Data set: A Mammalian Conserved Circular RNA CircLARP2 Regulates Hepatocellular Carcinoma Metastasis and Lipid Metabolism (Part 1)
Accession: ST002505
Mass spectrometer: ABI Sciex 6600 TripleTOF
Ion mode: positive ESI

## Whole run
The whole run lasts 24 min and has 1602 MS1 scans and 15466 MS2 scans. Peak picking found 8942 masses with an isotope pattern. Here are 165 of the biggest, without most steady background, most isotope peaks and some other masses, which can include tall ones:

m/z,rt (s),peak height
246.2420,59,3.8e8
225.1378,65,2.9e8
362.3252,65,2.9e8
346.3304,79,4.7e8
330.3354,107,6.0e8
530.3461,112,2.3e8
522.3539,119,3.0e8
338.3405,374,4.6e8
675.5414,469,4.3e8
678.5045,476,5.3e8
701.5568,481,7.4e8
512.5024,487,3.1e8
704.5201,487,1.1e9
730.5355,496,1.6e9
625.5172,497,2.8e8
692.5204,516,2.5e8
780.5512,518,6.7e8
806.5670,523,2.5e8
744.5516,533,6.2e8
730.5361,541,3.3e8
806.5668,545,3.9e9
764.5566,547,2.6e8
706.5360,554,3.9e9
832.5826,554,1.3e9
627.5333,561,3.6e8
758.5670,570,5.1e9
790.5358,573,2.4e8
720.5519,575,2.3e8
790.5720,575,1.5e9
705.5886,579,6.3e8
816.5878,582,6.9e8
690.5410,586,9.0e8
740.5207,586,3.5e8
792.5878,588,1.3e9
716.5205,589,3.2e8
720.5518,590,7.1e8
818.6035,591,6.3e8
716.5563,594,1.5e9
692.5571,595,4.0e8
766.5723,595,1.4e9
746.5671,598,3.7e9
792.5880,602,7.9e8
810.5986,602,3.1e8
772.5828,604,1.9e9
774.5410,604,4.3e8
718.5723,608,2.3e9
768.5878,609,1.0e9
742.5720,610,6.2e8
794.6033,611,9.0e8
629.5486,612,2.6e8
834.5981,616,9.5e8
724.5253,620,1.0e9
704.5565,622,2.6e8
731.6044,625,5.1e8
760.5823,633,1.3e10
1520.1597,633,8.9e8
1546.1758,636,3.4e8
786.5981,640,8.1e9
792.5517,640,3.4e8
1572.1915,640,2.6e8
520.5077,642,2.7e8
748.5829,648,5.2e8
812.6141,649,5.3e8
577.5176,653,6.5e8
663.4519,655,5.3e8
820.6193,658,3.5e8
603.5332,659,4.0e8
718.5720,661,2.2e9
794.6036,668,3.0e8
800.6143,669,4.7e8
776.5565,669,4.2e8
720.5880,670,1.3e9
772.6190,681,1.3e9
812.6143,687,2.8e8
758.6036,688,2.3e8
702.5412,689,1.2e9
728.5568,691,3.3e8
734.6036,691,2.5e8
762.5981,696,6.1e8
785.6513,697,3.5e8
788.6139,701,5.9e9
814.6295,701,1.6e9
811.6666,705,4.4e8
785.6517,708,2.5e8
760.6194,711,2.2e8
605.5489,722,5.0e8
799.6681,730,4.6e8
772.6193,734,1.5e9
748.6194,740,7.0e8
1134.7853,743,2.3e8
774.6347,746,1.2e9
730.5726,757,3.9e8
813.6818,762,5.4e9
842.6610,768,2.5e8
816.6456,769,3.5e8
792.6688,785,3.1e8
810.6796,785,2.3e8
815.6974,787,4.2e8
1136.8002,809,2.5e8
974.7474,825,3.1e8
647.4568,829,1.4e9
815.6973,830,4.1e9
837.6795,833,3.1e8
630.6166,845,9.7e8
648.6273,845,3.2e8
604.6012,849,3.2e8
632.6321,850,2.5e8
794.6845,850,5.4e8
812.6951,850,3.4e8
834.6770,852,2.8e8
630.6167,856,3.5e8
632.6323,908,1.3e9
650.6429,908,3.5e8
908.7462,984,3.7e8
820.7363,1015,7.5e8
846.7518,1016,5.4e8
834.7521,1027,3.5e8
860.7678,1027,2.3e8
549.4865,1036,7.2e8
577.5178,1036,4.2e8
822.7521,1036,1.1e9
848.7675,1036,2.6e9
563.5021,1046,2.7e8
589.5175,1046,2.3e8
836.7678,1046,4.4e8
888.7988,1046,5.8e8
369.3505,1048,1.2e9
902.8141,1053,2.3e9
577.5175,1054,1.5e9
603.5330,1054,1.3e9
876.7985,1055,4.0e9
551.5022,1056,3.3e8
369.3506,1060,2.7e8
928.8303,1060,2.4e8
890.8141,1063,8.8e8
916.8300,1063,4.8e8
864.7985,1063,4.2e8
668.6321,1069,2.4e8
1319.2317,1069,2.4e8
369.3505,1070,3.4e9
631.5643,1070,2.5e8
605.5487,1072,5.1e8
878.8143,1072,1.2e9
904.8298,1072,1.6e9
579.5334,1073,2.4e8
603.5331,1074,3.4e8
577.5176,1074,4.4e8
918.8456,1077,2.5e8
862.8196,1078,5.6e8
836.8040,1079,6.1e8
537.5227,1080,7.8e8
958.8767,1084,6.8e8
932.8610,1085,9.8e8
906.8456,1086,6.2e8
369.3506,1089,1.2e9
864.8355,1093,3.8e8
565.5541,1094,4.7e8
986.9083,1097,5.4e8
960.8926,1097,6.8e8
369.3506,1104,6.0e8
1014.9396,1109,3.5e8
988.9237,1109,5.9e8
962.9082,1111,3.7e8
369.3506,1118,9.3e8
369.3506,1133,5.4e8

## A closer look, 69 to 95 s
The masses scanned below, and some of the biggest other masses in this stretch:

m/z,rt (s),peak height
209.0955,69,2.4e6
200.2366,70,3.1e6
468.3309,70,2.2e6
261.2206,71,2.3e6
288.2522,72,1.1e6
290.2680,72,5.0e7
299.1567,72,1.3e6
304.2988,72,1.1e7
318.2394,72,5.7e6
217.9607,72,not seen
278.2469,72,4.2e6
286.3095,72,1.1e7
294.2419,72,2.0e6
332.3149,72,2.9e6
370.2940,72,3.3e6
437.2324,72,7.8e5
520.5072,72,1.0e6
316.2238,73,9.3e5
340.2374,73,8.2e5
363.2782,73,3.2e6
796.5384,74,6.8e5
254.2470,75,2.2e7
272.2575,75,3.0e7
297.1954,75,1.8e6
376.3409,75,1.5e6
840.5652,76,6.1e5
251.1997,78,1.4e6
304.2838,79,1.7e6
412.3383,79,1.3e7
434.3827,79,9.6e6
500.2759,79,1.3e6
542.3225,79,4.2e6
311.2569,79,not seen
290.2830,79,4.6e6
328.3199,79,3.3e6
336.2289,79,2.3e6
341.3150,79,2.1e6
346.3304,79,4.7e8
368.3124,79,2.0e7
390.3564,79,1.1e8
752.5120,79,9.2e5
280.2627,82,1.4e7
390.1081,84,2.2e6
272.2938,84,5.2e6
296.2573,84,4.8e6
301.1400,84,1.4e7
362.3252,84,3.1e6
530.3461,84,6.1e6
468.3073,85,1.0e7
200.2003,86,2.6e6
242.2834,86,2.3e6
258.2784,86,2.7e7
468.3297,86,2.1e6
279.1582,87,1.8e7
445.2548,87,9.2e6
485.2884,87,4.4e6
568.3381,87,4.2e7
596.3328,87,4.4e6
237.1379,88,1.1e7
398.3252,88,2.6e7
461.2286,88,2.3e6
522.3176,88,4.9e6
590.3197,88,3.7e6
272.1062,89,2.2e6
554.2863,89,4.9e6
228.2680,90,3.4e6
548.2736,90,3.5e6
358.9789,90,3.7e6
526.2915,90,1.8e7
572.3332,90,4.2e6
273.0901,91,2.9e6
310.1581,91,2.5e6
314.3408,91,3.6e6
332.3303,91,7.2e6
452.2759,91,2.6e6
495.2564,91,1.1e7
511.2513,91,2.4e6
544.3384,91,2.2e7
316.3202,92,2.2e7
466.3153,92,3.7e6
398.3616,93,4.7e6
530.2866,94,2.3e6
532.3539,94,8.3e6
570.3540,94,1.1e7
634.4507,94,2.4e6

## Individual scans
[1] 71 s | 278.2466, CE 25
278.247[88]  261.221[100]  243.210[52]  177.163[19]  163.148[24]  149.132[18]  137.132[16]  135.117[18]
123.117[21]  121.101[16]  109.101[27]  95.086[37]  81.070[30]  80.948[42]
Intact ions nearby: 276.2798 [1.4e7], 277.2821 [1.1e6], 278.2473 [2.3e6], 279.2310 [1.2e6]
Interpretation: Ion formula probably C18H32NO+. Estimated probability 0.80.
Annotated peaks: 81.070 C6H9+ (C12H23NO lost) | 95.086 C7H11+ (C11H21NO lost) | 109.101 C8H13+ (C10H19NO lost) | 121.101 C9H13+ (C9H19NO lost) | 123.117 C9H15+ (C9H17NO lost) | 135.117 C10H15+ (C8H17NO lost) | 137.132 C10H17+ (C8H15NO lost) | 149.132 C11H17+ (C7H15NO lost) | 163.148 C12H19+ (C6H13NO lost) | 177.163 C13H21+ (C5H11NO lost) | 243.210 C18H27+ (H2O + NH3 lost) | 261.221 C18H29O+ (NH3 lost) | 278.247 C18H32NO+ (precursor)

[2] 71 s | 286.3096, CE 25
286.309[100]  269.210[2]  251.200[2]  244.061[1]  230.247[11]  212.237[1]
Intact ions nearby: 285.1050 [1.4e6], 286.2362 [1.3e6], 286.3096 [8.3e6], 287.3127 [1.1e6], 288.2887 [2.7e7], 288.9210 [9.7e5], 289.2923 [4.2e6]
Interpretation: Likely formula C18H39NO ([M+H]+, ion C18H40NO+). This scan alone may not settle the call. Estimated probability 0.87.
Annotated peaks: 212.237 C14H30N+ (C4H10O lost) | 230.247 C14H32NO+ (C4H8 lost) | 286.309 C18H40NO+ (precursor)

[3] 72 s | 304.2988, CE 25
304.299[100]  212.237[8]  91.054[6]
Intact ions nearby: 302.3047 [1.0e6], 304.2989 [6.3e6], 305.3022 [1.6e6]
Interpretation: [M]+ of C21H38N: Benzododecinium, CCCCCCCCCCCC[N+](C)(C)Cc1ccccc1, or an isomer much like it. Estimated probability 0.97. Class: Benzene and substituted derivatives.
Annotated peaks: 91.054 C7H7+ | 212.237 C14H30N+ (C7H8 lost) | 304.299 C21H38N+ (precursor)

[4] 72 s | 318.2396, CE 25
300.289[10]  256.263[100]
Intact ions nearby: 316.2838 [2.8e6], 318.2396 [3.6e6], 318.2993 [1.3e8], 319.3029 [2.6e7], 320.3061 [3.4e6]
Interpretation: Ion formula C18H33NNaO2+; adduct and structure open. This ion alone may not settle the call. The spectrum may be mixed.

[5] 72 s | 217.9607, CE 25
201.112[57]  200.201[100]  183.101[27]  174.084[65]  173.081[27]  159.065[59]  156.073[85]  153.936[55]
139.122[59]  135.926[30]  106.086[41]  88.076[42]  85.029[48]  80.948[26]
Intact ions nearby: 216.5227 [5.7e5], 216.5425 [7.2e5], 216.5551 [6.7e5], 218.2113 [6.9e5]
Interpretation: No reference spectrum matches. No confident formula.

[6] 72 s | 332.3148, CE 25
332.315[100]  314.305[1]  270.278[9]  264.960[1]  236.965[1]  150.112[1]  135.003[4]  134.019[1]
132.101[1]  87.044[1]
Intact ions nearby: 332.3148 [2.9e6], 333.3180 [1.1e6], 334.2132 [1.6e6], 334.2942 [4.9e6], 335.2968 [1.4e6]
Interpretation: Likely formula C19H41NO3 ([M+H]+, ion C19H42NO3+). Estimated probability 0.81.
Chance of each structure for C19H41NO3 [M+H]+: CCCCCCCCCCCCCN(CCO)CCOCCO (in silico), p=0.20 | not listed, p=0.80
Annotated peaks: 87.044 C4H7O2+ | 132.101 C6H14NO2+ | 150.112 C6H16NO3+ (C13H26 lost) | 270.278 C17H36NO+ (C2H6O2 lost) | 314.305 C19H40NO2+ (H2O lost) | 332.315 C19H42NO3+ (precursor)

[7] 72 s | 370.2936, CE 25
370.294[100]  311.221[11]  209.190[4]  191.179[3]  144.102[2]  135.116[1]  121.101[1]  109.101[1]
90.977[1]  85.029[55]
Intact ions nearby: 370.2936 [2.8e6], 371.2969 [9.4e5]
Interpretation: Fragments are those of a acylcarnitine. Mass fits CAR 14:1, C21H39NO4, as [M+H]+. The chain is known only by its carbons and double bonds.
Annotated peaks: 85.029 C4H5O2+ | 191.179 C14H23+ (C7H17NO4 lost) | 209.190 C14H25O+ (C7H15NO3 lost) | 311.221 C18H31O4+ (C3H9N lost) | 370.294 C21H40NO4+ (precursor)

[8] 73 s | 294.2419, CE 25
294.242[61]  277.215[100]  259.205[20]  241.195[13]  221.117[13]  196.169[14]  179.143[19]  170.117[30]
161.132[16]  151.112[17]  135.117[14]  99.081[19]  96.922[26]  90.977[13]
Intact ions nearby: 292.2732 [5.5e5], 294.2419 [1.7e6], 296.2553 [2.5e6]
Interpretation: Ion formula C18H32NO2+; adduct and structure open. Estimated probability 1.00.
Annotated peaks: 99.081 C6H11O+ (C12H21NO lost) | 135.117 C10H15+ (C8H17NO2 lost) | 151.112 C10H15O+ (C8H17NO lost) | 161.132 C12H17+ (C6H15NO2 lost) | 170.117 C9H16NO2+ (C9H16 lost) | 179.143 C12H19O+ (C6H13NO lost) | 196.169 C12H22NO+ (C6H10O lost) | 241.195 C18H25+ (2 H2O + NH3 lost) | 277.215 C18H29O2+ (NH3 lost) | 294.242 C18H32NO2+ (precursor)

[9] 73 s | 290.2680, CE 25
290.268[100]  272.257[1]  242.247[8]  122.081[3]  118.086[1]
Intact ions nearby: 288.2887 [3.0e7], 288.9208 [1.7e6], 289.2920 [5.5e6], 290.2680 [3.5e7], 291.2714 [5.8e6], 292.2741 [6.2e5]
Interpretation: Ion formula C16H36NO3+; adduct and structure open. Estimated probability 0.99.
Annotated peaks: 118.086 C5H12NO2+ (C11H24O lost) | 122.081 C4H12NO3+ (C12H24 lost) | 242.247 C15H32NO+ (CH4O2 lost) | 290.268 C16H36NO3+ (precursor)

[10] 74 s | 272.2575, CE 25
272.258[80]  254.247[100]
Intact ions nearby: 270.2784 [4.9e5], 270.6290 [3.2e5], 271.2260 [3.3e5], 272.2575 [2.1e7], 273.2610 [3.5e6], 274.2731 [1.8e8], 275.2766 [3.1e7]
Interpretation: Likely formula C16H33NO2 ([M+H]+, ion C16H34NO2+). Estimated probability 0.98.
Annotated peaks: 254.247 C16H32NO+ (H2O lost) | 272.258 C16H34NO2+ (precursor)

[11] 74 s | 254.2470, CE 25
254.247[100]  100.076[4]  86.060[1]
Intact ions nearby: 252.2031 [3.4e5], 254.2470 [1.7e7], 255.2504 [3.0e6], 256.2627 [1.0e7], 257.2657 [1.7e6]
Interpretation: Elutes with scan 10, whose fragments include this mass, so it may be a piece formed before the scan. Without that clue: Ion formula C16H32NO+; adduct and structure open. Estimated probability 0.99.
Annotated peaks: 86.060 C4H8NO+ (C12H24 lost) | 100.076 C5H10NO+ (C11H22 lost) | 254.247 C16H32NO+ (precursor)

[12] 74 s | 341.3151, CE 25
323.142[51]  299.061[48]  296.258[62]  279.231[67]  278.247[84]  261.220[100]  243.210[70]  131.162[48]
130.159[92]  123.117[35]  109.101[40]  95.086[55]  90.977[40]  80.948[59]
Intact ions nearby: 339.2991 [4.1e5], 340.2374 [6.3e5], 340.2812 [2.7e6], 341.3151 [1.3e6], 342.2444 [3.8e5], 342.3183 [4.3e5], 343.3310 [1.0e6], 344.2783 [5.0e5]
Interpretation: Ion formula probably C20H41N2O2+. This ion alone may not settle the call.

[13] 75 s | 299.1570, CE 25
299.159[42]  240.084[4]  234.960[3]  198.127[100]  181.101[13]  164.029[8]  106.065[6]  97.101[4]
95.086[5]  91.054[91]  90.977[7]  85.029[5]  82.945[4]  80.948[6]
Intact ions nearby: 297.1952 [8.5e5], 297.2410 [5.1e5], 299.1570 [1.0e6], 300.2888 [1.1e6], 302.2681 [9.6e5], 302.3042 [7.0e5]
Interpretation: Ion formula C18H23N2S+; adduct and structure open. Estimated probability 0.98. Class: Benzene and substituted derivatives.
Annotated peaks: 91.054 C7H7+ | 95.086 C7H11+ | 106.065 C7H8N+ (C11H15NS lost) | 181.101 C14H13+ (C4H10N2S lost) | 198.127 C14H16N+ (C4H7NS lost) | 299.159 C18H23N2S+ (precursor)

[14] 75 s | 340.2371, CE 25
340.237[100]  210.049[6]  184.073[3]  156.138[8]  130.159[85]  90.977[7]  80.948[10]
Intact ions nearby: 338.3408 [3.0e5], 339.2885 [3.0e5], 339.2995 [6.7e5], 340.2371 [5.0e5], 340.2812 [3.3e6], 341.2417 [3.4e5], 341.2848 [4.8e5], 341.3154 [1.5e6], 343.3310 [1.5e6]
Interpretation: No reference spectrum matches. No confident formula. By mass alone: 156.138 C9H18NO+, 130.159 C8H20N+. The spectrum may be mixed.

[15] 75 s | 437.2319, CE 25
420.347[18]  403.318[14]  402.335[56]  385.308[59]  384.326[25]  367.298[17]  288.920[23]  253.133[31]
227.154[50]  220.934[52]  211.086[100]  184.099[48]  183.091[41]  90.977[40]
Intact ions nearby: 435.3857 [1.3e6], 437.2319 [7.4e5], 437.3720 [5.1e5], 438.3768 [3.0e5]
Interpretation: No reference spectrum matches. No confident formula.

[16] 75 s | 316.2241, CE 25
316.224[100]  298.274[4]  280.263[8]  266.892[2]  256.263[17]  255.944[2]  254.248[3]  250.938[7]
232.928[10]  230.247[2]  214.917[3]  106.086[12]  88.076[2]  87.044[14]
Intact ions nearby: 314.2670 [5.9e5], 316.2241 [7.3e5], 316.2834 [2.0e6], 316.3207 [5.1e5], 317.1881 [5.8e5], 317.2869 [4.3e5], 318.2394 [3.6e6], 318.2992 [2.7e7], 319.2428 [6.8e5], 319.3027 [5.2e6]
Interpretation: Ion formula C18H31NNaO2+; adduct and structure open. This ion alone may not settle the call. The spectrum may be mixed.

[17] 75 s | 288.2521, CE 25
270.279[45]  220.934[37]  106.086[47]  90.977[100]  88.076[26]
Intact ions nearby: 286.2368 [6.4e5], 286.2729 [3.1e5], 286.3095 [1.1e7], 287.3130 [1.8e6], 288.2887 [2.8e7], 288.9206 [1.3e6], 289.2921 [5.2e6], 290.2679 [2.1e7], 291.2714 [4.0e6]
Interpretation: Ion formula C16H34NO3+; adduct and structure open. This scan alone may not settle the call. The spectrum may be mixed.

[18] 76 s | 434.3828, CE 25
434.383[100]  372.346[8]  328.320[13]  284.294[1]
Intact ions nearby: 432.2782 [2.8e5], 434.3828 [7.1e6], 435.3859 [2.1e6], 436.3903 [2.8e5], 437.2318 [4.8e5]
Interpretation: Likely formula C24H51NO5 ([M+H]+, ion C24H52NO5+). Estimated probability 0.96. Class: Organonitrogen compounds.
Chance of each structure for C24H51NO5 [M+H]+: CCCCCCCCCCCCCCN(CCOCCO)CCOCCOCCO (in silico), p=0.21 | not listed, p=0.79
Annotated peaks: 284.294 C18H38NO+ (C6H14O4 lost) | 328.320 C20H42NO2+ (C4H10O3 lost) | 372.346 C22H46NO3+ (C2H6O2 lost) | 434.383 C24H52NO5+ (precursor)

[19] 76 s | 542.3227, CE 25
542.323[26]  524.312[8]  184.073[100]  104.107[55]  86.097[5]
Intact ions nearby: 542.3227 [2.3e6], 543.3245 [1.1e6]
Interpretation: Lipid: LPC 20:5 (C28H48NO7P, [M+H]+).
Annotated peaks: 86.097 C5H12N+ | 104.107 C5H14NO+ | 184.073 C5H15NO4P+ | 524.312 C28H47NO6P+ (H2O lost) | 542.323 C28H49NO7P+ (precursor)

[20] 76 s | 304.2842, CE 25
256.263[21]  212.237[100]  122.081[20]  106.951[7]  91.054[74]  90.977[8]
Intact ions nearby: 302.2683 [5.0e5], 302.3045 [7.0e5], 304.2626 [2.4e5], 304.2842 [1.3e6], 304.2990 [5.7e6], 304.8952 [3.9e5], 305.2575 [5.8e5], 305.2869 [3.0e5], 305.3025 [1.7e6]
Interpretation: Likely formula C17H37NO3 ([M+H]+, ion C17H38NO3+). Estimated probability 0.80. The spectrum may be mixed.
Chance of each structure: CCCCCCCCCCCCCNCC(O)C(O)CO as [M+H]+ (in silico), p=0.14 | 2,3-dihydroxypropoxy-dodecyl-dimethylazanium, CCCCCCCCCCCC[N+](C)(C)OCC(O)CO as [M]+, p=0.04 | not listed, p=0.82
Annotated peaks: 91.054 C7H7+ | 122.081 C4H12NO3+ (C13H26 lost) | 212.237 C14H30N+ (C3H8O3 lost) | 256.263 C16H34NO+ (CH4O2 lost)

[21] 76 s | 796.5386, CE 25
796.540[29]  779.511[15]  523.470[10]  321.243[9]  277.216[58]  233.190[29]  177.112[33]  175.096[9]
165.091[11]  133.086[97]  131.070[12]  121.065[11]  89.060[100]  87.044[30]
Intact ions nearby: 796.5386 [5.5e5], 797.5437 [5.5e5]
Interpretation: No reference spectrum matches. No confident formula. By mass alone: 133.086 C6H13O3+, 131.070 C6H11O3+, 121.065 C8H9O+, 89.060 C4H9O2+, 87.044 C4H7O2+. Commonly read as 133.086 (polyethylene glycol unit), 89.060 (polyethylene glycol unit), though other structures fit.

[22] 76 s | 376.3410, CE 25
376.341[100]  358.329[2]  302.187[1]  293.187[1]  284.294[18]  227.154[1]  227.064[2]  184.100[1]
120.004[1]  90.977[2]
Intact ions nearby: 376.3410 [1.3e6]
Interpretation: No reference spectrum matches. Formula candidates: C21H46NO4+, score 0.83. Top candidate: [M+H]+ of C21H45NO4.

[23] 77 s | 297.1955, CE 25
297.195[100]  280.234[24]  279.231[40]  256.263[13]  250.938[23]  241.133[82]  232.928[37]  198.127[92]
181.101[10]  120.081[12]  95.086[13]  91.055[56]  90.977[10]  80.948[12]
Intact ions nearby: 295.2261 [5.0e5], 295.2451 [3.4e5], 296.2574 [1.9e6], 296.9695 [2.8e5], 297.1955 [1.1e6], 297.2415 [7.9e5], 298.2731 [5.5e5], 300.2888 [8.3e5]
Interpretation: Tentatively 1,1-dibenzyl-3-tert-butylurea, CC(C)(C)NC(=O)N(Cc1ccccc1)Cc1ccccc1 (C19H24N2O, [M+H]+). Estimated probability 0.69.
Chance of each structure for C19H24N2O [M+H]+: 1,1-dibenzyl-3-tert-butylurea, CC(C)(C)NC(=O)N(Cc1ccccc1)Cc1ccccc1, p=0.69 | not listed, p=0.31
Annotated peaks: 91.055 C7H7+ | 95.086 C7H11+ | 120.081 C8H10N+ (C11H15NO lost) | 181.101 C14H13+ (C5H12N2O lost) | 198.127 C14H16N+ (C5H9NO lost) | 241.133 C15H17N2O+ (C4H8 lost) | 297.195 C19H25N2O+ (precursor)

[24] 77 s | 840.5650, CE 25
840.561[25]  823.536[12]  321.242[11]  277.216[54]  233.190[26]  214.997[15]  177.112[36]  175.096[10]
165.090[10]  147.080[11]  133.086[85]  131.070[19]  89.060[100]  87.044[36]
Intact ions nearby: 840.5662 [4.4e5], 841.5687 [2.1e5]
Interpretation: Likely formula C42H78O15 ([M+NH4]+, ion C42H82NO15+). Estimated probability 0.72.
Annotated peaks: 87.044 C4H7O2+ | 89.060 C4H9O2+ | 131.070 C6H11O3+ | 133.086 C6H13O3+ | 147.080 C10H11O+ | 165.090 C10H13O2+ | 175.096 C8H15O4+ | 177.112 C8H17O4+ | 233.190 C16H25O+ | 277.216 C18H29O2+ | 321.242 C20H33O3+ | 840.561 C42H82NO15+ (precursor)

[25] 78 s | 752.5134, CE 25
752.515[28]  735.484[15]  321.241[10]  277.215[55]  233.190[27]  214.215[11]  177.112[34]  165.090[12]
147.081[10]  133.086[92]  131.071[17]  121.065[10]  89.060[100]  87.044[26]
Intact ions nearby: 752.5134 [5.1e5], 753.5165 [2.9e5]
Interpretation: [M+NH4]+ of C38H70O13, probably CC(C)(C)CC(C)(C)c1ccc(OCCOCCOCCOCCOCCOCCOCCOCCOCCOCCOCCOCCO)cc1. Estimated probability 0.71.
Chance of each structure for C38H70O13 [M+NH4]+: CC(C)(C)CC(C)(C)c1ccc(OCCOCCOCCOCCOCCOCCOCCOCCOCCOCCOCCOCCO)cc1, p=0.71 | CCCCCCCCc1ccc(OCCOCCOCCOCCOCCOCCOCCOCCOCCOCCOCCOCCO)cc1, p=0.04 | not listed, p=0.25
Annotated peaks: 87.044 C4H7O2+ | 89.060 C4H9O2+ (*CCOCCO) | 121.065 C8H9O+ | 131.071 C6H11O3+ | 133.086 C6H13O3+ (*CCOCCOCCO) | 147.081 C10H11O+ | 177.112 C8H17O4+ (*CCOCCOCCOCCO) | 233.190 C16H25O+ (*CCOc1ccc(C(C)(C)CC(C)(C)C)cc1) | 752.515 C38H74NO13+ (precursor)

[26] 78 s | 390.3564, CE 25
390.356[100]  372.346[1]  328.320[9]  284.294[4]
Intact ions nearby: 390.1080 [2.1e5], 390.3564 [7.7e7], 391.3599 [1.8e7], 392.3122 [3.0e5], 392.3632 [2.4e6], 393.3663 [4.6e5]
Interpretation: Ion formula probably C22H48NO4+. Estimated probability 0.60.
Chance of each structure for C22H47NO4 [M+H]+: CCCCCCCCCCCCCCN(CCOCCO)CCOCCO, p=0.26 | not listed, p=0.74
Annotated peaks: 284.294 C18H38NO+ (C4H10O3 lost) | 328.320 C20H42NO2+ (C2H6O2 lost) | 390.356 C22H48NO4+ (precursor)

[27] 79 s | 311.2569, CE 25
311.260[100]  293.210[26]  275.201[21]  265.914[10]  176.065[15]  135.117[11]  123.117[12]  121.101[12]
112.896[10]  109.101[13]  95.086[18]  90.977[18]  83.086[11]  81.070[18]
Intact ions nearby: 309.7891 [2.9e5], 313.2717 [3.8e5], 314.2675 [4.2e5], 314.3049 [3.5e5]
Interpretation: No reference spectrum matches. No confident formula. By mass alone: 135.117 C10H15+, 123.117 C9H15+, 121.101 C9H13+, 109.101 C8H13+, 95.086 C7H11+, 83.086 C6H11+, 81.070 C6H9+.

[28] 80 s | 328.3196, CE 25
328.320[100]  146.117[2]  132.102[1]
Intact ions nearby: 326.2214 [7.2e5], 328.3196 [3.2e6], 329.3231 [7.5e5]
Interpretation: Comes out with scan 18, whose fragments include this mass, so it may be a piece formed before the scan. From this scan alone: Ion formula probably C20H42NO2+. Estimated probability 0.86.
Annotated peaks: 132.102 C6H14NO2+ (C14H28 lost) | 146.117 C7H16NO2+ (C13H26 lost) | 328.320 C20H42NO2+ (precursor)

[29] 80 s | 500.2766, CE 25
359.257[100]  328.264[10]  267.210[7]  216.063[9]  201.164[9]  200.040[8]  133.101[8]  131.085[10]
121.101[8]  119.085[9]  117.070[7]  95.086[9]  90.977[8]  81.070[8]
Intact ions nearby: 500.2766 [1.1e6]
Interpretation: [M+H]+ of LPE 20:5, C25H42NO7P (rule-based lipid annotation).
Annotated peaks: 81.070 C6H9+ | 95.086 C7H11+ | 117.070 C9H9+ | 119.085 C9H11+ | 121.101 C9H13+ | 131.085 C10H11+ | 133.101 C10H13+ | 201.164 C15H21+ | 216.063 C5H15NO6P+ | 267.210 C20H27+ | 328.264 C22H34NO+ (C3H9O6P lost) | 359.257 C23H35O3+ (C2H8NO4P lost)

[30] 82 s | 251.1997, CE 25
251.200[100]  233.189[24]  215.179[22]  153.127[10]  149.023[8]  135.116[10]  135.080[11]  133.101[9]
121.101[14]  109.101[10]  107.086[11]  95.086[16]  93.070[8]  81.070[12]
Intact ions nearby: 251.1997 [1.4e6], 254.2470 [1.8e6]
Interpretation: Ion formula C16H27O2+; adduct and structure open. Estimated probability 1.00.
Annotated peaks: 81.070 C6H9+ (C10H18O2 lost) | 93.070 C7H9+ (C9H18O2 lost) | 95.086 C7H11+ (C9H16O2 lost) | 107.086 C8H11+ (C8H16O2 lost) | 109.101 C8H13+ (C8H14O2 lost) | 121.101 C9H13+ (C7H14O2 lost) | 133.101 C10H13+ (C6H14O2 lost) | 135.080 C9H11O+ (C7H16O lost) | 135.116 C10H15+ (C6H12O2 lost) | 153.127 C10H17O+ (C6H10O lost) | 215.179 C16H23+ (2 H2O lost) | 233.189 C16H25O+ (H2O lost) | 251.200 C16H27O2+ (precursor)

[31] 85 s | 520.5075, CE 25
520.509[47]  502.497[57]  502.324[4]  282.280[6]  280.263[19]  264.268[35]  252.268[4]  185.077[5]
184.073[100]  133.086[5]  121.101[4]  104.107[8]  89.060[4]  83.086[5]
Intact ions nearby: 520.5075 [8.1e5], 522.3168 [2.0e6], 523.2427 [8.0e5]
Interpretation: Lipid: Cer 18:1;O2/16:0 (C34H67NO3, [M+H-H2O]+).
Annotated peaks: 83.086 C6H11+ | 264.268 C18H34N+ | 280.263 C18H34NO+ | 282.280 C18H36NO+ | 502.497 C34H64NO+ (H2O lost) | 520.509 C34H66NO2+ (precursor)

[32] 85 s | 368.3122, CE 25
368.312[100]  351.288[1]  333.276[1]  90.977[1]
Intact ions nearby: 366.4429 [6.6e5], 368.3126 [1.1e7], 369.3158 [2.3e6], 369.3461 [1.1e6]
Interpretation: Ion formula C20H43NNaO3+; adduct and structure open. This ion alone may not settle the call. Estimated probability 0.90.
Annotated peaks: 351.288 C20H40NaO3+ (NH3 lost) | 368.312 C20H43NNaO3+ (precursor)

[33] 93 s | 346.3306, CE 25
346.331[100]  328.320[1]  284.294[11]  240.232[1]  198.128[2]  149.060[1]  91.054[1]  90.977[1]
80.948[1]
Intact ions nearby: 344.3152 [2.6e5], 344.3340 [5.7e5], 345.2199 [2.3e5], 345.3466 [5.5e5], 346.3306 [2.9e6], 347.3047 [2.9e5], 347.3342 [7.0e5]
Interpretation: Ion formula C20H44NO3+; adduct and structure open. Estimated probability 0.92.
Chance of each structure for C20H43NO3 [M+H]+: 2-[2-(2-hydroxyethoxy)ethyl-tetradecylamino]ethanol, CCCCCCCCCCCCCCN(CCO)CCOCCO, p=0.38 | not listed, p=0.62
Annotated peaks: 91.054 C7H7+ | 284.294 C18H38NO+ (C2H6O2 lost) | 346.331 C20H44NO3+ (precursor)

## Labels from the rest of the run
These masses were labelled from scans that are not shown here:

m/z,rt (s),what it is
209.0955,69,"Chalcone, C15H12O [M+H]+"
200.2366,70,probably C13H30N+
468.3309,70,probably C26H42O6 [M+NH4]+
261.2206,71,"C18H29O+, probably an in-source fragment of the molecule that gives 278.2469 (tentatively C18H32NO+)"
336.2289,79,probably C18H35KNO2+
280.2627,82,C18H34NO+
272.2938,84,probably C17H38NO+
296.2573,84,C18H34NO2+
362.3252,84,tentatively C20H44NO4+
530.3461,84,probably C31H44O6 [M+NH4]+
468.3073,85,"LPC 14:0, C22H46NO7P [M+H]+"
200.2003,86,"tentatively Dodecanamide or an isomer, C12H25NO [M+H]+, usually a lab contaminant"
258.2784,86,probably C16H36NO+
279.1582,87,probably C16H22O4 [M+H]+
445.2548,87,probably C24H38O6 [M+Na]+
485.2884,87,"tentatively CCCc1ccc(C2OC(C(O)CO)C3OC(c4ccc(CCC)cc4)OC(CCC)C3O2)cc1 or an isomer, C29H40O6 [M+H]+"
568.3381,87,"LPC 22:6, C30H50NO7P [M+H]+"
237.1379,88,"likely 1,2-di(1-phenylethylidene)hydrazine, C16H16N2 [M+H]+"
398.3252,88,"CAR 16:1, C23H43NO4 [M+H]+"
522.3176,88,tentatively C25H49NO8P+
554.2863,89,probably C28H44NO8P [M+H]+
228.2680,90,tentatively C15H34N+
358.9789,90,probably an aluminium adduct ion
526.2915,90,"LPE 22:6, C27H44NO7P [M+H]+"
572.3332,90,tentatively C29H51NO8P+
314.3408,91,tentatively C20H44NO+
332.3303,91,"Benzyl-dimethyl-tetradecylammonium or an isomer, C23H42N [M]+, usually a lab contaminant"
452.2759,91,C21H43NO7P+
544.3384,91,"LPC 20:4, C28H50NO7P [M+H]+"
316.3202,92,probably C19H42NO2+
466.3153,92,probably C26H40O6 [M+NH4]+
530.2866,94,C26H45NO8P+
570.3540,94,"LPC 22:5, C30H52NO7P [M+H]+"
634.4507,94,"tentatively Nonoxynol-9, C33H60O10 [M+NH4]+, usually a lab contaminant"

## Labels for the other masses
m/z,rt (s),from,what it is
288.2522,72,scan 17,probably C16H34NO3+ (the spectrum may be mixed)
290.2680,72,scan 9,C16H36NO3+
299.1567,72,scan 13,C18H23N2S+
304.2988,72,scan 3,"Benzododecinium or an isomer, C21H38N [M]+, usually a lab contaminant"
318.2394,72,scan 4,probably C18H33NNaO2+ (the spectrum may be mixed)
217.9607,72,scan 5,no label
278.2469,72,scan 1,tentatively C18H32NO+
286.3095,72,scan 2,probably C18H39NO [M+H]+
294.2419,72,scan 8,C18H32NO2+
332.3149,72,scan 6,probably C19H41NO3 [M+H]+
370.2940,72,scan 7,"CAR 14:1, C21H39NO4 [M+H]+"
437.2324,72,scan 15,no label
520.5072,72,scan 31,"Cer 18:1;O2/16:0, C34H67NO3 [M+H-H2O]+"
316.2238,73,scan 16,probably C18H31NNaO2+ (the spectrum may be mixed)
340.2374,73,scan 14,no label
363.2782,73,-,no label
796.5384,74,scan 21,no label
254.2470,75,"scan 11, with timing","C16H32NO+, probably an in-source fragment of the molecule that gives 272.2575 (C16H33NO2)"
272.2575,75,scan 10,probably C16H33NO2 [M+H]+
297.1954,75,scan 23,"tentatively 1,1-dibenzyl-3-tert-butylurea, C19H24N2O [M+H]+"
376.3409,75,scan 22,no label
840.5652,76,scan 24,probably C42H78O15 [M+NH4]+
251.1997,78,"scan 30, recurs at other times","C16H27O2+ (perhaps background, or a peak's tail)"
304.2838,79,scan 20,probably C17H37NO3 [M+H]+ (the spectrum may be mixed)
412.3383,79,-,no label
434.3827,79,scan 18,probably C24H51NO5 [M+H]+
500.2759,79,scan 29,"LPE 20:5, C25H42NO7P [M+H]+"
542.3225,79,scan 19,"LPC 20:5, C28H48NO7P [M+H]+"
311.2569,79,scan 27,no label
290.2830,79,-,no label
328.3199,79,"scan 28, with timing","C20H42NO2+, probably an in-source fragment of the molecule that gives 434.3827 (C24H51NO5)"
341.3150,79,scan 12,tentatively C20H41N2O2+
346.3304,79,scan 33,C20H44NO3+
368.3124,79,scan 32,probably C20H43NNaO3+
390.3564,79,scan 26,tentatively C22H48NO4+
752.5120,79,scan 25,"likely CC(C)(C)CC(C)(C)c1ccc(OCCOCCOCCOCCOCCOCCOCCOCCOCCOCCOCCOCCO)cc1, C38H70O13 [M+NH4]+, usually a lab contaminant"
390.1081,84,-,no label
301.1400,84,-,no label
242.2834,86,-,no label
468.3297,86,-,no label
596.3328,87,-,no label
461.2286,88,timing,probably [M+K]+ of the molecule that gives 445.2548 (C24H38O6)
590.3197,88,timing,probably [M+Na]+ of the molecule that gives 568.3381 (LPC 22:6)
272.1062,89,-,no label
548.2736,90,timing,probably [M+Na]+ of the molecule that gives 526.2915 (LPE 22:6)
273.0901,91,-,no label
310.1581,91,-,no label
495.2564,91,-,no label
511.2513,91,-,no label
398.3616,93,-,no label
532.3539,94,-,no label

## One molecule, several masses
- At 75 s, 2 masses probably come from one molecule, C16H33NO2: 272.2575 [M+H]+ and 254.2470 fragment.
- At 79 s, 2 masses probably come from one molecule, C24H51NO5: 434.3827 [M+H]+ and 328.3199 fragment.
- At 87 s, 2 masses probably come from one molecule, LPC 22:6 (C30H50NO7P): 568.3381 [M+H]+ and 590.3197 [M+Na]+.
- At 87 s, 2 masses probably come from one molecule, C24H38O6: 445.2548 [M+Na]+ and 461.2286 [M+K]+.
- At 90 s, 2 masses probably come from one molecule, LPE 22:6 (C27H44NO7P): 526.2915 [M+H]+ and 548.2736 [M+Na]+.